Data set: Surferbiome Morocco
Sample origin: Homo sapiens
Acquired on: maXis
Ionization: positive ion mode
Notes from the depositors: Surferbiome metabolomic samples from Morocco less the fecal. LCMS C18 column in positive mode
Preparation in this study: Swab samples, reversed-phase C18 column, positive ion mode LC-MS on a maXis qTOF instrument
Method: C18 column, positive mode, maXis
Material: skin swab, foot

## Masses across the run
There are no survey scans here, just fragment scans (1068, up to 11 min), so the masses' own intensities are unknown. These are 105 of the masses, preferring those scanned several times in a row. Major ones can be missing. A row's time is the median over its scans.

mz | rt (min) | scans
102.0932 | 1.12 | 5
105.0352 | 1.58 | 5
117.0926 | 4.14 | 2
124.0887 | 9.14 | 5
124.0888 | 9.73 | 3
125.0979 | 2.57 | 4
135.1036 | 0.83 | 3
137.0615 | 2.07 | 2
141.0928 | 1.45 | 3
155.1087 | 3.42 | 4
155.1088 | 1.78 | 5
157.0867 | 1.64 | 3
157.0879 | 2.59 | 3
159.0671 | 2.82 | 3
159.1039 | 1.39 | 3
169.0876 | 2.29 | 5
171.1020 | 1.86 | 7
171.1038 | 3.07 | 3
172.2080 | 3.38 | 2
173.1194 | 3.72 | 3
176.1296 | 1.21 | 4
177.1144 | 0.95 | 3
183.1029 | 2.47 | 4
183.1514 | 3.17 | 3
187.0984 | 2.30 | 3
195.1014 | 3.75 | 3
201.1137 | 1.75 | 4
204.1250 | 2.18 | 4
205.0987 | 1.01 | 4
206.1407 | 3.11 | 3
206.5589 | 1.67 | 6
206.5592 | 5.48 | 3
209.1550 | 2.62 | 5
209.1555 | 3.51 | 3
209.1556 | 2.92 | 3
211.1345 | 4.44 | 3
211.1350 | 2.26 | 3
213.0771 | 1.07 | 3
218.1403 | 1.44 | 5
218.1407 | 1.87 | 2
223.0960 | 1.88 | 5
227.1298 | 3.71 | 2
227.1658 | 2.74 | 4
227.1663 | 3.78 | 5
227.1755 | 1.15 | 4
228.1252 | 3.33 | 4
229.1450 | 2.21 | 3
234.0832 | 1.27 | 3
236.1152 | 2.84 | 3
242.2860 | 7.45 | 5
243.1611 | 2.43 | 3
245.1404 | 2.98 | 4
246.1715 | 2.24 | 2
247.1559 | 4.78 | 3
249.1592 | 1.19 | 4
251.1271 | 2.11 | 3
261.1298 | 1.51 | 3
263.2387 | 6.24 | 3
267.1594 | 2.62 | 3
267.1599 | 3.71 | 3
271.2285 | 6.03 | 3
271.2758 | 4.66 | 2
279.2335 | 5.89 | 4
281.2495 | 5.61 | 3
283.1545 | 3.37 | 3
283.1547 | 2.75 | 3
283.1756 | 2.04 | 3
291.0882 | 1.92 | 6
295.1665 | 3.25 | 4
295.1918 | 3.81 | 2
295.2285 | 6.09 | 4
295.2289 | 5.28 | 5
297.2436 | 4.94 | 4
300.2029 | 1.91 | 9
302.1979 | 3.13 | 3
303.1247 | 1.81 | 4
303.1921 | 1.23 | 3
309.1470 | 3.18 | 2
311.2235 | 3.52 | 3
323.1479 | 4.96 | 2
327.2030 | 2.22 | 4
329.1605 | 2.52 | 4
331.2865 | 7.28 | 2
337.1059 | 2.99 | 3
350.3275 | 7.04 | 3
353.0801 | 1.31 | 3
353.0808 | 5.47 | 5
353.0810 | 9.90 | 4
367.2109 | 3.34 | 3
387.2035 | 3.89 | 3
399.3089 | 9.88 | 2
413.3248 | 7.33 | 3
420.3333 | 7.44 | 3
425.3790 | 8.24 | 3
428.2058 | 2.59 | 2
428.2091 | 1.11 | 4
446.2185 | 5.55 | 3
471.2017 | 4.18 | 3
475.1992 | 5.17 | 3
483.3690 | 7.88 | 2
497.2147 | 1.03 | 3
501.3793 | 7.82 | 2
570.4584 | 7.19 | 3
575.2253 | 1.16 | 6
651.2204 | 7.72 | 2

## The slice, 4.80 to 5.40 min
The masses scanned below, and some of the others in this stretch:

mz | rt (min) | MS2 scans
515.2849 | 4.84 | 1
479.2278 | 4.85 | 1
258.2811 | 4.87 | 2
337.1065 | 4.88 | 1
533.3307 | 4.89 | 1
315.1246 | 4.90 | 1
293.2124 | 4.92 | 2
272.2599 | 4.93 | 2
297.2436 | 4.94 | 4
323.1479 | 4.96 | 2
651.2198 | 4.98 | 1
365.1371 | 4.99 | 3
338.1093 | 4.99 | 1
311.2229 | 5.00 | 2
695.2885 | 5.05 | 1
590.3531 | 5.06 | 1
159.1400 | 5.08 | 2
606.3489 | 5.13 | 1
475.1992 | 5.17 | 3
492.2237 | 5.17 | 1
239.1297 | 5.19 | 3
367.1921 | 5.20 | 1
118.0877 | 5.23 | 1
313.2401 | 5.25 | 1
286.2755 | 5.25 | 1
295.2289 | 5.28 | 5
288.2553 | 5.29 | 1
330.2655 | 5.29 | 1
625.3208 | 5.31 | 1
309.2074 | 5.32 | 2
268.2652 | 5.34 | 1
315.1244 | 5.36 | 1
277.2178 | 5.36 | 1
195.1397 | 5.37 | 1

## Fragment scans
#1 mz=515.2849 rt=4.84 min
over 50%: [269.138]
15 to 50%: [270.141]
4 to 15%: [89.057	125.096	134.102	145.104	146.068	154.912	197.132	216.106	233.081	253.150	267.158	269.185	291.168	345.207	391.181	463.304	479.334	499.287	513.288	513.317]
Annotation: Likely dibutyl (s)-malate, CCCCOC(=O)CC(O)C(=O)OCCCC (C12H22O5, [2M+Na]+). This ion alone may not settle the call.
Assigned peaks: 345.207: C21H29O4+; 267.158: C13H24NaO4+; 145.104: C11H13+

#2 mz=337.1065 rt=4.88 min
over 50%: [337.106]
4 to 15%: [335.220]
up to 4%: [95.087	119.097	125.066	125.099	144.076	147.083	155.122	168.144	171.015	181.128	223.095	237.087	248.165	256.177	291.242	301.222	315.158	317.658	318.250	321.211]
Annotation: Tentative composition C18H18NaO5+. This ion alone may not settle the call.

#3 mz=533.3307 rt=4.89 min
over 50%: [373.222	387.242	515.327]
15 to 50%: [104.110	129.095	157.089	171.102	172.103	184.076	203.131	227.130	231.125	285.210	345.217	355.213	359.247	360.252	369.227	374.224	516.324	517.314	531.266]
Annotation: Unknown.

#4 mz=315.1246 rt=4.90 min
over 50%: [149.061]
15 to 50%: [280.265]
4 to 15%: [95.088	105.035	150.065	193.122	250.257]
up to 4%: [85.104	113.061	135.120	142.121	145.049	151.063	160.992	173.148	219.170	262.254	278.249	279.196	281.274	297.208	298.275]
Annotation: Tentative composition C18H19O5+.
Assigned peaks: 149.061: C9H9O2+; 105.035: C7H5O+; 95.088: C7H11+
Ranked candidates for C18H18O5 [M+H]+: Diethylene glycol dibenzoate, O=C(OCCOCCOC(=O)c1ccccc1)c1ccccc1 (0.43); not listed (0.57)

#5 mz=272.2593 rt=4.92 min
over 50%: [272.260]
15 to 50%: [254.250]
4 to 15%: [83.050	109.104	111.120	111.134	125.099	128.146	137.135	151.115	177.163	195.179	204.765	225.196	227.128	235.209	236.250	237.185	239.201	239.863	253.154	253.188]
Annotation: Tentative composition C16H34NO2+.

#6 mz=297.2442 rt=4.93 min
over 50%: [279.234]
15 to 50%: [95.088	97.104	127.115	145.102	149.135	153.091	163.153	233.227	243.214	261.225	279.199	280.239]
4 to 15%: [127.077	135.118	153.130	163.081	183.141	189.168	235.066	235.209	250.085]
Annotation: Ion formula C18H33O3+; adduct and structure open.
Assigned peaks: 279.234: C18H31O2+ (H2O lost); 261.225: C18H29O+ (2 H2O lost); 243.214: C18H27+ (3 H2O lost); 235.209: C16H27O+ (C2H6O2 lost); 233.227: C17H29+ (CH2O2 + H2O lost); 183.141: C11H19O2+; 153.130: C10H17O+; 153.091: C9H13O2+; 149.135: C11H17+; 145.102: C11H13+; 135.118: C10H15+; 127.077: C7H11O2+; 95.088: C7H11+

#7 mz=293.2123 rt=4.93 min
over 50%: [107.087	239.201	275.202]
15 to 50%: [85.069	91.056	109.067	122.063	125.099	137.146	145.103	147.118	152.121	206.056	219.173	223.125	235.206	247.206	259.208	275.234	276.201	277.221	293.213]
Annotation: Ion formula C18H29O3+; adduct and structure open.

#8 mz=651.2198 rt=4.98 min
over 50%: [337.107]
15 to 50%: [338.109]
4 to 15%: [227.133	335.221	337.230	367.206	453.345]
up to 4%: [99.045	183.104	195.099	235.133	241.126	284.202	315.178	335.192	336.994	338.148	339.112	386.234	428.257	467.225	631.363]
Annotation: Tentatively Diethylene glycol dibenzoate, O=C(OCCOCCOC(=O)c1ccccc1)c1ccccc1 (C18H18O5, [2M+Na]+). This ion alone may not settle the call.

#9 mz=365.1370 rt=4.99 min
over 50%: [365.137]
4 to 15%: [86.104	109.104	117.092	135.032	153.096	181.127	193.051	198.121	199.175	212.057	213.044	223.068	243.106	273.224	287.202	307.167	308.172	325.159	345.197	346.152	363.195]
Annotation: Ion formula C20H22NaO5+; adduct and structure open. This ion alone may not settle the call.

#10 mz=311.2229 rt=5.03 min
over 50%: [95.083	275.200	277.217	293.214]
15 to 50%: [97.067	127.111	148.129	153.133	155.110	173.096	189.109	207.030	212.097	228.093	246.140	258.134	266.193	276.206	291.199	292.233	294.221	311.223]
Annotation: Tentative composition C18H31O4+. Some main peaks are unassigned, so the spectrum may be mixed.

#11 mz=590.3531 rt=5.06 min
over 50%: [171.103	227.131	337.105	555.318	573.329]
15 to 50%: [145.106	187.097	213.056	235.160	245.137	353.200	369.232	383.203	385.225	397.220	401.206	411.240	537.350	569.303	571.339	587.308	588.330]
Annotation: Tentative composition C29H52NO11+. A better scan would help confirm this.
Assigned peaks: 573.329: C29H49O11+ (NH3 lost); 555.318: C29H47O10+ (H2O + NH3 lost); 411.240: C22H35O7+; 401.206: C16H33O11+; 385.225: C20H33O7+; 369.232: C20H33O6+; 353.200: C19H29O6+; 245.137: C19H17+; 227.131: C12H19O4+; 213.056: C13H9O3+; 187.097: C9H15O4+; 171.103: C9H15O3+

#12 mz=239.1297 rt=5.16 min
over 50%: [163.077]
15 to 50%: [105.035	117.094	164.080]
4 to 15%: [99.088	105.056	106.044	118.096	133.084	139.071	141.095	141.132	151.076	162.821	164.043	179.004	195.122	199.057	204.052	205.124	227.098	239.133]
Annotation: Ion C13H19O4+, likely [M+H]+ of C13H18O4; structure open. Likely class: Benzene and substituted derivatives.
Assigned peaks: 163.077: C10H11O2+ (C3H8O2 lost); 151.076: C9H11O2+ (C4H8O2 lost); 105.056: C4H9O3+; 105.035: C7H5O+
Ranked candidates for C13H18O4 [M+H]+: 1-(2-hydroxypropoxy)propan-2-yl benzoate, CC(O)COCC(C)OC(=O)c1ccccc1 (0.29); 1-(1-hydroxypropan-2-yloxy)propan-2-yl benzoate, CC(CO)OCC(C)OC(=O)c1ccccc1 (0.07); not listed (0.64)

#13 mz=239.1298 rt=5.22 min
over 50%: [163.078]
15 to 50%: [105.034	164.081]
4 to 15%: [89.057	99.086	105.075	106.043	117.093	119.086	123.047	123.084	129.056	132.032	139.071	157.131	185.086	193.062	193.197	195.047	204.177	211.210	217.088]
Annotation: Ion C13H19O4+, likely [M+H]+ of C13H18O4; structure open. Likely class: Benzene and substituted derivatives.
Assigned peaks: 163.078: C10H11O2+ (C3H8O2 lost); 129.056: C6H9O3+; 119.086: C9H11+; 117.093: C6H13O2+; 105.034: C7H5O+
Ranked candidates for C13H18O4 [M+H]+: 1-(2-hydroxypropoxy)propan-2-yl benzoate, CC(O)COCC(C)OC(=O)c1ccccc1 (0.38); 1-(1-hydroxypropan-2-yloxy)propan-2-yl benzoate, CC(CO)OCC(C)OC(=O)c1ccccc1 (0.10); not listed (0.52)

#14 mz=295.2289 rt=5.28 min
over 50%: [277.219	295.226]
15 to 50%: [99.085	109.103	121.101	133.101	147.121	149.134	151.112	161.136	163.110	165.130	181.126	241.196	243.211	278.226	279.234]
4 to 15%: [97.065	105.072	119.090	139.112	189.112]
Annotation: Ion formula C18H31O3+; adduct and structure open.
Assigned peaks: 295.226: precursor; 277.219: C18H29O2+ (H2O lost); 241.196: C18H25+ (3 H2O lost); 181.126: C11H17O2+; 165.130: C11H17O+; 151.112: C10H15O+; 149.134: C11H17+; 139.112: C9H15O+; 133.101: C10H13+; 121.101: C9H13+; 109.103: C8H13+; 105.072: C8H9+; 97.065: C6H9O+

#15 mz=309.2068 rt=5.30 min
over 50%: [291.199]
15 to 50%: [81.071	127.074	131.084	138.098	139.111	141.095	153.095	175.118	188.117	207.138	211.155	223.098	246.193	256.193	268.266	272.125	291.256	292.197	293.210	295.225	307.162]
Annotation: Ion formula C18H29O4+; adduct and structure open. A better scan would help confirm this. Some main peaks are unassigned, so the spectrum may be mixed.

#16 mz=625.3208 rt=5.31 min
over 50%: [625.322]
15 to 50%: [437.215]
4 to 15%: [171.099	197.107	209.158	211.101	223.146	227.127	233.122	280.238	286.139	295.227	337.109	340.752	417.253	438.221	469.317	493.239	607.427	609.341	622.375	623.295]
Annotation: Tentative composition C30H50NaO12+.
Assigned peaks: 625.322: precursor; 437.215: C21H34NaO8+; 227.127: C10H20NaO4+; 171.099: C7H16NaO3+

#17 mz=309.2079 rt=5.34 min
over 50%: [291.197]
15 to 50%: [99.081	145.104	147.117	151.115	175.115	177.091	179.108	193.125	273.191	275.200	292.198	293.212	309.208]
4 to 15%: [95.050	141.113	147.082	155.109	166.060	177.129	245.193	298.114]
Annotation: Ion formula C18H29O4+; adduct and structure open.
Assigned peaks: 309.208: precursor; 291.197: C18H27O3+ (H2O lost); 245.193: C17H25O+ (CH2O2 + H2O lost); 193.125: C12H17O2+; 179.108: C11H15O2+; 177.129: C12H17O+; 177.091: C11H13O2+; 175.115: C12H15O+; 155.109: C9H15O2+; 151.115: C10H15O+; 147.117: C11H15+; 147.082: C10H11O+; 145.104: C11H13+; 99.081: C6H11O+; 95.050: C6H7O+

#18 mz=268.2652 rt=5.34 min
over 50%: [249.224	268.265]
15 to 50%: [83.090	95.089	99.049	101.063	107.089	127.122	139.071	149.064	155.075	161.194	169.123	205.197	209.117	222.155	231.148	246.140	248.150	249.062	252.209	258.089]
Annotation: Unassigned.

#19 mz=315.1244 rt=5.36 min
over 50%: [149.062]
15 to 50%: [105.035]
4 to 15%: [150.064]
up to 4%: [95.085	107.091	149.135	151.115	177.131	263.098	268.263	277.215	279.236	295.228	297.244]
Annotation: Likely Diethylene glycol dibenzoate, O=C(OCCOCCOC(=O)c1ccccc1)c1ccccc1 (C18H18O5, [M+H]+). A better scan would help confirm this.
Assigned peaks: 149.062: C9H9O2+ (*CCOC(=O)c1ccccc1); 105.035: C7H5O+ benzoyl
Ranked candidates for C18H18O5 [M+H]+: Diethylene glycol dibenzoate, O=C(OCCOCCOC(=O)c1ccccc1)c1ccccc1 (0.83); not listed (0.17)

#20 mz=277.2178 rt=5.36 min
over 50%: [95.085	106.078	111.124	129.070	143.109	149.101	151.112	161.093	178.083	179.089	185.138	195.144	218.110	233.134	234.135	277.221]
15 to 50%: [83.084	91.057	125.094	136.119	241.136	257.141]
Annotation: Tentative composition C18H29O2+. Some main peaks are unassigned, so the spectrum may be mixed.

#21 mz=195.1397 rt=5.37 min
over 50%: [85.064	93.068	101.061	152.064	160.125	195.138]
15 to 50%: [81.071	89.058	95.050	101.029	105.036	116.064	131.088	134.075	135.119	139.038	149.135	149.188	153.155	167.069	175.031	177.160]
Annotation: Ion formula C12H19O2+; adduct and structure open.

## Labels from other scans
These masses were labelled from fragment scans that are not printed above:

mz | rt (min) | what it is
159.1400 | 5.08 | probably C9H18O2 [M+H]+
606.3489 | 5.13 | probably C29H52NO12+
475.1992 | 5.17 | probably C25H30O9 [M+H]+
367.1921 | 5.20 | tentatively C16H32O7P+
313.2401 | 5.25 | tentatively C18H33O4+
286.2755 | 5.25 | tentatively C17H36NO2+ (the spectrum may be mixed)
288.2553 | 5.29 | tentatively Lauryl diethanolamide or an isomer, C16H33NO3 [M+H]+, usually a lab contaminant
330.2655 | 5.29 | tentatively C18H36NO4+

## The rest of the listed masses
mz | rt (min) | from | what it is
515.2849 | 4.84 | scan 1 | likely dibutyl (s)-malate, C12H22O5 [2M+Na]+, usually a lab contaminant
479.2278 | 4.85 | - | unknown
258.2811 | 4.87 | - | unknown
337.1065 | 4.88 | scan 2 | tentatively C18H18NaO5+
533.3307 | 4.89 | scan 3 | unknown
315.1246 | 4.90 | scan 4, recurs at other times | tentatively C18H19O5+ (perhaps background, or a peak's tail)
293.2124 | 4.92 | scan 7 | probably C18H29O3+
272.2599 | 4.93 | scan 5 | tentatively C16H34NO2+
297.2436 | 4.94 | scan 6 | C18H33O3+
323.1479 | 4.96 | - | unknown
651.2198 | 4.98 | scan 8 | tentatively Diethylene glycol dibenzoate, C18H18O5 [2M+Na]+, usually a lab contaminant
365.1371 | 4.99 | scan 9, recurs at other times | probably C20H22NaO5+ (perhaps background, or a peak's tail)
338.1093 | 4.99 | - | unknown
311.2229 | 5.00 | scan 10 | tentatively C18H31O4+ (the spectrum may be mixed)
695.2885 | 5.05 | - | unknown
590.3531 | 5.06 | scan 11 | tentatively C29H52NO11+
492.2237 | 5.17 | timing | probably [M+NH4]+ of the molecule that gives 475.1992 (C25H30O9)
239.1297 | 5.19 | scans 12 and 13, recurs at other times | probably C13H18O4 [M+H]+ (perhaps background, or a peak's tail)
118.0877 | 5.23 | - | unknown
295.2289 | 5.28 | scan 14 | C18H31O3+
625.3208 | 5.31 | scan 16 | tentatively C30H50NaO12+
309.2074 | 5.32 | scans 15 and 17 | probably C18H29O4+ (the spectrum may be mixed)
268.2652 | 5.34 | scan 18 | unknown
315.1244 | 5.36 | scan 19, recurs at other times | likely Diethylene glycol dibenzoate, C18H18O5 [M+H]+, usually a lab contaminant (perhaps background, or a peak's tail)
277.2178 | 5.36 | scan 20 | tentatively C18H29O2+ (the spectrum may be mixed)
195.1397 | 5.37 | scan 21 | probably C12H19O2+

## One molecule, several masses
- At 5.17 min, 2 masses probably come from one molecule, C25H30O9: 475.1992 [M+H]+ and 492.2237 [M+NH4]+.